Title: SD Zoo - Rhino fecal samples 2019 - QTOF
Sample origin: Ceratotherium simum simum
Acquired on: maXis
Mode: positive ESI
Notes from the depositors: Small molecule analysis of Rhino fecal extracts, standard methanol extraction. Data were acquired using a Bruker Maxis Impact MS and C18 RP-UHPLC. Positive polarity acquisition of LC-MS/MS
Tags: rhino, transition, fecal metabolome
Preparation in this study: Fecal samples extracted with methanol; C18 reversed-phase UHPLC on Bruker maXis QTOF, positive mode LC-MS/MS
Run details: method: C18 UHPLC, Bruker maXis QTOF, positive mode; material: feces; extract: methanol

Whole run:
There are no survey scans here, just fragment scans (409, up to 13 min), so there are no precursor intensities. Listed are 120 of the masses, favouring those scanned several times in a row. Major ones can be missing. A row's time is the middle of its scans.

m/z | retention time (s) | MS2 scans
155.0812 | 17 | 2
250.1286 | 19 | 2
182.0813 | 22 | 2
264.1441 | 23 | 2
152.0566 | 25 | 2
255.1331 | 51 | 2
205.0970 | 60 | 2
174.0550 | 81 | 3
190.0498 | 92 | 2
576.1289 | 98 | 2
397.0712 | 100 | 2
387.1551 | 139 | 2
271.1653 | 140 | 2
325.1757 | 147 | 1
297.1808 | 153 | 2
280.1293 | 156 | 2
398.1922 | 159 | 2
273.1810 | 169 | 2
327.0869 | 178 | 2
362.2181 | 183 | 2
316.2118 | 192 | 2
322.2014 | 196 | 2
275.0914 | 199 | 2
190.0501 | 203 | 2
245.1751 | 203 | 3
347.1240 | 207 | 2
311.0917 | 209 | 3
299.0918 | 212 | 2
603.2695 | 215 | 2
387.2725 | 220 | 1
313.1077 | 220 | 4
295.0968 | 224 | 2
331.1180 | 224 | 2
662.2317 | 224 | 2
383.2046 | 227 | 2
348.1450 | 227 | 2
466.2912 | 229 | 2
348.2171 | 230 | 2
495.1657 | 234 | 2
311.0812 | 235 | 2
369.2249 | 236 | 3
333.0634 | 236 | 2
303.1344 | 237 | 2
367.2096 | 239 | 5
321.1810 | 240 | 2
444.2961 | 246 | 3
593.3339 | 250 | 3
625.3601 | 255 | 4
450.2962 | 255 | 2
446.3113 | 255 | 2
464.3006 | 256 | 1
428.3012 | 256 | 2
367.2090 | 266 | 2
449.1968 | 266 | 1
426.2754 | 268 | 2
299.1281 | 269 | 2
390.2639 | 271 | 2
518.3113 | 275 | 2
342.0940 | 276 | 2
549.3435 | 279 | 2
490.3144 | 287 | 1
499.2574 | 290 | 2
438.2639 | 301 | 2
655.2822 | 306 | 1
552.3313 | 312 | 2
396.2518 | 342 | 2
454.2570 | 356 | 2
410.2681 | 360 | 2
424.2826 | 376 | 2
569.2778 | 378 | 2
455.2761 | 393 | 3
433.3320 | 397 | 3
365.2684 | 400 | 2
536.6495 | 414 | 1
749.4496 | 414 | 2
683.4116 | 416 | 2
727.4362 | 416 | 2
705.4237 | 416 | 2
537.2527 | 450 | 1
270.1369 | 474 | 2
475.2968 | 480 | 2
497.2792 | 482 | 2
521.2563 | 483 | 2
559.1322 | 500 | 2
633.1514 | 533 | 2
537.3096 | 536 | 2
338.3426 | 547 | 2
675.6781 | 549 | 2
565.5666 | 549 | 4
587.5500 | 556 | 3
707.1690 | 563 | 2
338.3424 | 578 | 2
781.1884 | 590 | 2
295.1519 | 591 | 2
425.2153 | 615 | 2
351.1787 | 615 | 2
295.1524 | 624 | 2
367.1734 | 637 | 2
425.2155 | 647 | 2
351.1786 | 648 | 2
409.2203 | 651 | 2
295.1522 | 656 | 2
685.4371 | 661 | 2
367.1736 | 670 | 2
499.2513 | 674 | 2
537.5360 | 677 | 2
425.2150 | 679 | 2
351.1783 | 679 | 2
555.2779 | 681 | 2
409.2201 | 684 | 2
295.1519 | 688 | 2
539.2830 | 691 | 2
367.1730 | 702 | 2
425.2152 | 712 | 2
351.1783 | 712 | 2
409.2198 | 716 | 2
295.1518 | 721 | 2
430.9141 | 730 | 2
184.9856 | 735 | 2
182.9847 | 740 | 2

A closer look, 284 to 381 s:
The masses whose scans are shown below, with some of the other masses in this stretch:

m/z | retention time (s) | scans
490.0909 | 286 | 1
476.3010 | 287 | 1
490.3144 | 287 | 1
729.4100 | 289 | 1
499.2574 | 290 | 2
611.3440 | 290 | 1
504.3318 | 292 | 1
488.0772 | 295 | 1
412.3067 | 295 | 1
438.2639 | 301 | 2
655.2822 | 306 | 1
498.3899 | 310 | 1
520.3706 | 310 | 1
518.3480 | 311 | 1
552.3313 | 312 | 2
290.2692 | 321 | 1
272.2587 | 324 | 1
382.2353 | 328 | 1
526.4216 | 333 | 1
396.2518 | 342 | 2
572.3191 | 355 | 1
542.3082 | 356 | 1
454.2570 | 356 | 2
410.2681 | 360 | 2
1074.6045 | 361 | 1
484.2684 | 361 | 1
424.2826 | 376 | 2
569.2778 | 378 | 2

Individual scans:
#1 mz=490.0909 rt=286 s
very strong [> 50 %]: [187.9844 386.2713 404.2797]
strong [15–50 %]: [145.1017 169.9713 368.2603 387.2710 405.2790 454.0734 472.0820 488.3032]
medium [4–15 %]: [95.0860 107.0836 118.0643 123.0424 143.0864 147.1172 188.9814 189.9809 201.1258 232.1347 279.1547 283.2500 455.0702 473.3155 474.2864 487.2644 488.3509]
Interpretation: Neutral losses: H2O to 472.0820. Low-mass fragments fit 147.1172 C11H15+, 145.1017 C11H13+, 143.0864 C11H11+, 95.0860 C7H11+. Formula: undetermined. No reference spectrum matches.

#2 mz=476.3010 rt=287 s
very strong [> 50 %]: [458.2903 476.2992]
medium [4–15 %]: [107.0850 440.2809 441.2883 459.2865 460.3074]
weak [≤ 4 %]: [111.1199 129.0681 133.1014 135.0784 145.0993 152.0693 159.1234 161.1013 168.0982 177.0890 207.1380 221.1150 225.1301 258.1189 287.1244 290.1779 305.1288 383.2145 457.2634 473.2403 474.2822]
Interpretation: C27H42NO6+; most likely C27H41NO6 as [M+H]+. No structure assigned. Confidence 0.80.
Annotated peaks: 476.2992 = C27H42NO6+ (precursor) | 458.2903 = C27H40NO5+ | 440.2809 = C27H38NO4+ | 133.1014 = C10H13+ | 107.0850 = C8H11+

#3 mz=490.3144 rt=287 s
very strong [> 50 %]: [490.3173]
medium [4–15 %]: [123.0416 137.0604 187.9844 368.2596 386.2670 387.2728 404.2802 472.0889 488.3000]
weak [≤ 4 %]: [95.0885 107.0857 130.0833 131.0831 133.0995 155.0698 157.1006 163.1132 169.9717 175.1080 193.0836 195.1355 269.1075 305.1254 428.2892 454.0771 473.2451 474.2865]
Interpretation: Tentative composition C28H44NO6+. A better scan would help confirm this. Confidence 0.69.
Annotated peaks: 490.3173 = C28H44NO6+ (precursor) | 474.2865 = C27H40NO6+ | 428.2892 = C27H40O4+• | 404.2802 = C24H38NO4+ | 386.2670 = C24H36NO3+ | 368.2596 = C24H34NO2+ | 305.1254 = C16H19NO5+• | 157.1006 = C12H13+ | 155.0698 = C8H11O3+ | 137.0604 = C8H9O2+ | 107.0857 = C8H11+

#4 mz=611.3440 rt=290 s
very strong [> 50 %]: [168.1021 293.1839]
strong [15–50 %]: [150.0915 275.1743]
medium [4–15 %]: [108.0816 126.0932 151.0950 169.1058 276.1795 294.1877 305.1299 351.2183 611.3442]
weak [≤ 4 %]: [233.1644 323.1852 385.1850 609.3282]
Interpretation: C33H47N4O7+; most likely C33H46N4O7 as [M+H]+. No structure assigned. Confidence 0.79. Class: Tetrapyrroles and derivatives. A better scan would help confirm this.
Annotated peaks: 611.3442 = C33H47N4O7+ (precursor) | 305.1299 = C19H17N2O2+ | 275.1743 = C16H23N2O2+ | 168.1021 = C9H14NO2+ | 150.0915 = C9H12NO+ | 108.0816 = C7H10N+

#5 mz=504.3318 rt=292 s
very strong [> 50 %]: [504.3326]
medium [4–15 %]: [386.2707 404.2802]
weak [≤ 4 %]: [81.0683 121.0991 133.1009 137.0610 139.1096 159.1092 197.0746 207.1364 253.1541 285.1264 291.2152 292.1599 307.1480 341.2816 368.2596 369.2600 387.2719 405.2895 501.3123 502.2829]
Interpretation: Tentative composition C27H47NNaO6+. A better scan would help confirm this. Confidence 0.69.
Annotated peaks: 504.3326 = C27H47NNaO6+ (precursor) | 405.2895 = C24H39NO4+• | 404.2802 = C24H38NO4+ | 386.2707 = C24H36NO3+ | 369.2600 = C19H38NaO5+ | 368.2596 = C24H34NO2+ | 291.2152 = C15H31O5+ | 207.1364 = C11H20NaO2+ | 139.1096 = C7H16NaO+ | 133.1009 = C10H13+

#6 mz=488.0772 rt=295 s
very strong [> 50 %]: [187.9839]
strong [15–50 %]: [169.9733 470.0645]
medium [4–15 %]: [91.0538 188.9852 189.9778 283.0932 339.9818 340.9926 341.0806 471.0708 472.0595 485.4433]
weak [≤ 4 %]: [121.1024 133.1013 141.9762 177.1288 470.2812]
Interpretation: Tentative composition C22H22N3O4S3+. Confidence 0.57.
Annotated peaks: 470.0645 = C22H20N3O3S3+ | 340.9926 = C17H9O4S2+ | 187.9839 = C6H6NO2S2+ | 169.9733 = C6H4NOS2+ | 91.0538 = C7H7+

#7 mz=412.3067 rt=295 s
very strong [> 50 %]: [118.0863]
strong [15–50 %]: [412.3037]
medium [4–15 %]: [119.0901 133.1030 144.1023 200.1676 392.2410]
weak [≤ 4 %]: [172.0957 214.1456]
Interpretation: Tentative composition C23H42NO5+. A better scan would help confirm this. Confidence 0.87.
Annotated peaks: 412.3037 = C23H42NO5+ (precursor) | 144.1023 = C7H14NO2+ | 118.0863 = C5H12NO2+

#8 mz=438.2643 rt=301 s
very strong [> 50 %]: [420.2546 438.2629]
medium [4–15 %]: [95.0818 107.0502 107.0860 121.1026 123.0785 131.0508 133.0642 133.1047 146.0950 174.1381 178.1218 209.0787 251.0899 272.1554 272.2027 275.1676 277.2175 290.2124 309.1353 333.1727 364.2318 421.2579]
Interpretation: Tentative composition C27H36NO4+. A better scan would help confirm this. Confidence 0.79.
Annotated peaks: 438.2629 = C27H36NO4+ (precursor) | 420.2546 = C27H34NO3+ | 290.2124 = C18H28NO2+ | 277.2175 = C18H29O2+ | 178.1218 = C11H16NO+ | 133.0642 = C9H9O+ | 107.0860 = C8H11+ | 107.0502 = C7H7O+

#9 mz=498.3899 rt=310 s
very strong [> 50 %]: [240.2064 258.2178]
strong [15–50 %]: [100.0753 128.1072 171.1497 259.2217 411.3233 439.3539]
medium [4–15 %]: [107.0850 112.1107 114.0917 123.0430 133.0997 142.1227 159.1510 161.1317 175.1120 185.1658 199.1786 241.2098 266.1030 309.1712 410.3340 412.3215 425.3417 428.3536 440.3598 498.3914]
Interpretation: Tentative composition C27H52N3O5+. Confidence 0.82.
Annotated peaks: 498.3914 = C27H52N3O5+ (precursor) | 439.3539 = C25H47N2O4+ | 411.3233 = C23H43N2O4+ | 266.1030 = C13H16NO5+ | 258.2178 = C13H28N3O2+ | 240.2064 = C13H26N3O+ | 185.1658 = C10H21N2O+ | 175.1120 = C12H15O+ | 171.1497 = C9H19N2O+ | 161.1317 = C12H17+ | 142.1227 = C8H16NO+ | 128.1072 = C7H14NO+ | 114.0917 = C6H12NO+ | 107.0850 = C8H11+ | 100.0753 = C5H10NO+

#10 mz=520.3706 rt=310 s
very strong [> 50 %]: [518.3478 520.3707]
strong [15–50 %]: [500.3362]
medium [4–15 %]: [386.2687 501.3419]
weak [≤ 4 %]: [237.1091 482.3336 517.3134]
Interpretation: Tentative composition C27H51N3NaO5+. This ion alone may not settle the call.

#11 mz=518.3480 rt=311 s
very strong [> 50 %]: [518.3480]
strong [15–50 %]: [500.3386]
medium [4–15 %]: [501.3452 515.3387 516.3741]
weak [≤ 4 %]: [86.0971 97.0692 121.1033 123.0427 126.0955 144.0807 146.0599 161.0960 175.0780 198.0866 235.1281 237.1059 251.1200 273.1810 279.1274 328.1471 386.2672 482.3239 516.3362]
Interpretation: Tentative composition C30H48NO6+. A better scan would help confirm this. Confidence 0.74.
Annotated peaks: 518.3480 = C30H48NO6+ (precursor) | 501.3452 = C30H47NO5+• | 500.3386 = C30H46NO5+ | 482.3239 = C30H44NO4+ | 386.2672 = C24H36NO3+ | 161.0960 = C11H13O+ | 146.0599 = C9H8NO+ | 144.0807 = C10H10N+ | 86.0971 = C5H12N+

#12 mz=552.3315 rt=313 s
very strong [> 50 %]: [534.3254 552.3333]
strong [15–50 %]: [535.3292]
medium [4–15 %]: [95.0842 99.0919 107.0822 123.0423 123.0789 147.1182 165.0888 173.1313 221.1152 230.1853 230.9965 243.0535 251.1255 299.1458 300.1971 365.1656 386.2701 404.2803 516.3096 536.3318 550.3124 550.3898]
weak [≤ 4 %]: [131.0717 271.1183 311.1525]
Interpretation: Tentative composition C33H46NO6+. A better scan would help confirm this.

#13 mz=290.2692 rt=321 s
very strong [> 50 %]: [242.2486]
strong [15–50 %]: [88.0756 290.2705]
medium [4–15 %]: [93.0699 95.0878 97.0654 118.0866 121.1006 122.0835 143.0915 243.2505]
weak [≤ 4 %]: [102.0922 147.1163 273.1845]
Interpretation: Tentative composition C16H36NO3+. Confidence 0.50.
Ranked candidates for C16H36NO3 [M]+: dodecyl-hydroxy-bis(2-hydroxyethyl)azanium, CCCCCCCCCCCC[N+](O)(CCO)CCO: 43% | something else: 57%
Annotated peaks: 290.2705 = C16H36NO3+ (precursor) | 242.2486 = C15H32NO+ | 121.1006 = C9H13+ | 118.0866 = C5H12NO2+ | 97.0654 = C6H9O+ | 93.0699 = C7H9+ | 88.0756 = C4H10NO+

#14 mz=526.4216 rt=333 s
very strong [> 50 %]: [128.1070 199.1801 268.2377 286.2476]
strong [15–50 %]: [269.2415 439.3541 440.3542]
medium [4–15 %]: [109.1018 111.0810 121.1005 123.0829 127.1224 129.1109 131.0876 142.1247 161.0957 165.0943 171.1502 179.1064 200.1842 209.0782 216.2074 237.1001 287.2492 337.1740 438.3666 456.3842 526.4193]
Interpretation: C29H56N3O5+; most likely C29H55N3O5 as [M+H]+. No structure assigned. Confidence 0.83. Class: Fatty Acyls.
Annotated peaks: 526.4193 = C29H56N3O5+ (precursor) | 439.3541 = C25H47N2O4+ | 438.3666 = C25H48N3O3+ | 286.2476 = C15H32N3O2+ | 268.2377 = C15H30N3O+ | 216.2074 = C11H26N3O+ | 199.1801 = C11H23N2O+ | 179.1064 = C11H15O2+ | 171.1502 = C9H19N2O+ | 161.0957 = C11H13O+ | 128.1070 = C7H14NO+ | 127.1224 = C7H15N2+ | 121.1005 = C9H13+ | 111.0810 = C7H11O+ | 109.1018 = C8H13+

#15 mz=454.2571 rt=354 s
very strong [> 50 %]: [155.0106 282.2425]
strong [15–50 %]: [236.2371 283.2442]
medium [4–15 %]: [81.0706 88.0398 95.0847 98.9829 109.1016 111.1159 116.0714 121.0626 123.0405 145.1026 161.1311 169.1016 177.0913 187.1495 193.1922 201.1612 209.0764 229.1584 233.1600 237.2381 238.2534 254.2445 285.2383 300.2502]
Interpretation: A weak lead: LPS O-14:1, C20H40NO8P, [M+H]+. Confidence 0.77.
Annotated peaks: 282.2425 = C17H32NO2+ | 238.2534 = C16H32N+ | 236.2371 = C16H30N+ | 229.1584 = C16H21O+ | 177.0913 = C11H13O2+ | 169.1016 = C13H13+ | 155.0106 = C3H8O5P+ | 116.0714 = C5H10NO2+ | 111.1159 = C8H15+ | 109.1016 = C8H13+ | 95.0847 = C7H11+ | 88.0398 = C3H6NO2+ | 81.0706 = C6H9+

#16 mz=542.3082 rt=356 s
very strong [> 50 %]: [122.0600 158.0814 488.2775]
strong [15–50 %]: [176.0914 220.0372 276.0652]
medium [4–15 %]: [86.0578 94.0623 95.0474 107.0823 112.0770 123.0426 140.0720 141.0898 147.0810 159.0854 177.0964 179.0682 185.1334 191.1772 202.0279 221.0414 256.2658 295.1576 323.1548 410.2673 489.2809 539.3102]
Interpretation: Tentative composition C24H49NO10P+. Confidence 0.70.
Annotated peaks: 488.2775 = C24H43NO7P+ | 410.2673 = C19H41NO6P+ | 220.0372 = C7H11NO5P+ | 185.1334 = C14H17+ | 176.0914 = C7H14NO4+ | 158.0814 = C7H12NO3+ | 147.0810 = C10H11O+ | 122.0600 = C7H8NO+

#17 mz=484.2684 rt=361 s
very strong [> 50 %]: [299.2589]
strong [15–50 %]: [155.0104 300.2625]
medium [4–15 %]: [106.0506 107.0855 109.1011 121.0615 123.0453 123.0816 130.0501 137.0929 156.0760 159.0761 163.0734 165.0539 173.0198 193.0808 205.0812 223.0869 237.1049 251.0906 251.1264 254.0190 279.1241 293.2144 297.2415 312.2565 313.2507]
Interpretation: Probably LPS 15:0, C21H42NO9P, as [M+H]+. Confidence 0.75.
Annotated peaks: 299.2589 = C18H35O3+ | 297.2415 = C18H33O3+ | 251.1264 = C14H19O4+ | 251.0906 = C13H15O5+ | 173.0198 = C3H10O6P+ | 165.0539 = C9H9O3+ | 155.0104 = C3H8O5P+ | 130.0501 = C5H8NO3+ | 109.1011 = C8H13+ | 107.0855 = C8H11+ | 106.0506 = C3H8NO3+

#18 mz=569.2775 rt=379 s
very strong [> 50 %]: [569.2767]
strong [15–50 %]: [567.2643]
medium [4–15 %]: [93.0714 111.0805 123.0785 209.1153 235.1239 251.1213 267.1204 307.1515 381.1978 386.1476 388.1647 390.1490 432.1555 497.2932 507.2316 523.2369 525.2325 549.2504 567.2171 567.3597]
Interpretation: Tentative composition C33H37N4O5+. A better scan would help confirm this. Confidence 0.59.
Ranked candidates for C33H36N4O5 [M+H]+: C=CC1C2=Cc3[nH]c(c(CCC(=O)O)c3C)C=c3[nH]c(c(C)c3CCC(=O)O)=Cc3[nH]c(c(=CO)c3C)=CC(=C1C)N2: 15% | C=Cc1c2[nH]c(c1C)C=C1NC(Cc3[nH]c(c(CCC(=O)O)c3C)C=c3[nH]c(c(C)c3CCC(=O)O)=C2)C(C)=C1C=O: 6% | CCC1(C)C(=O)c2cc3[nH]c(cc4nc(c5c6[nH]c(cc1n2)c(C)c6C(=O)C5)C(CCC(=O)OC)C4C)c(C)c3CO: 3% | C=Cc1c2[nH]c(c1C)C=c1[nH]c(c(CCC(=O)O)c1C)=Cc1[nH]c(c(C)c1CCC(=O)O)C=c1[nH]c(c(C)c1CO)=C2: 3% | C=CC1=C(C)C2NC1=Cc1[nH]c(c(CCC(=O)O)c1C)C=c1[nH]c(c(C)c1CCC(=O)O)=Cc1[nH]c(c(C=C)c1C)O2: 3% | something else: 70%
Annotated peaks: 569.2767 = C33H37N4O5+ (precursor) | 523.2369 = C31H31N4O4+ | 497.2932 = C31H37N4O2+ | 432.1555 = C24H22N3O5+ | 390.1490 = C27H20NO2+ | 388.1647 = C23H22N3O3+ | 386.1476 = C23H20N3O3+ | 381.1978 = C26H25N2O+ | 307.1515 = C15H21N3O4+• | 267.1204 = C12H17N3O4+• | 235.1239 = C16H15N2+ | 209.1153 = C10H15N3O2+• | 123.0785 = C6H9N3+• | 111.0805 = C7H11O+

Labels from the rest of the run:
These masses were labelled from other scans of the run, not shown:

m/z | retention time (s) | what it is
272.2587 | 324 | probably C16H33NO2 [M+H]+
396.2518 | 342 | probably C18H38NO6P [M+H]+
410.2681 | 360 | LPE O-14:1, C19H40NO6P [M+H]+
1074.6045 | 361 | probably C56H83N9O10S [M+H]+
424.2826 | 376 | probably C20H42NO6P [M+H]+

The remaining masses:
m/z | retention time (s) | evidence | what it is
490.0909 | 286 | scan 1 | no label
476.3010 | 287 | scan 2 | probably C27H41NO6 [M+H]+
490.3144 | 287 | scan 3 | tentatively C28H44NO6+
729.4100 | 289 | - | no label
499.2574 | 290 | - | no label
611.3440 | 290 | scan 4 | probably C33H46N4O7 [M+H]+
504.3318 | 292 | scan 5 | tentatively C27H47NNaO6+
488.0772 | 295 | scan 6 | tentatively C22H22N3O4S3+
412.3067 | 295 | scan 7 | tentatively C23H42NO5+
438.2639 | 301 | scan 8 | tentatively C27H36NO4+
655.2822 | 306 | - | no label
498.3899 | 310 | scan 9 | tentatively C27H52N3O5+
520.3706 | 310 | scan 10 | tentatively C27H51N3NaO5+
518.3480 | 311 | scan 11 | tentatively C30H48NO6+
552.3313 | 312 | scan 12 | tentatively C33H46NO6+
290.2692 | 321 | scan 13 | tentatively C16H36NO3+
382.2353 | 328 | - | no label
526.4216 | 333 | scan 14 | probably C29H55N3O5 [M+H]+
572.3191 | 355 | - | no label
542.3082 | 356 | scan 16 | tentatively C24H49NO10P+
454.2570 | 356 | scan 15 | tentatively LPS O-14:1, C20H40NO8P [M+H]+
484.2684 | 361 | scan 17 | likely LPS 15:0, C21H42NO9P [M+H]+
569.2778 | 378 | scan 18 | tentatively C33H37N4O5+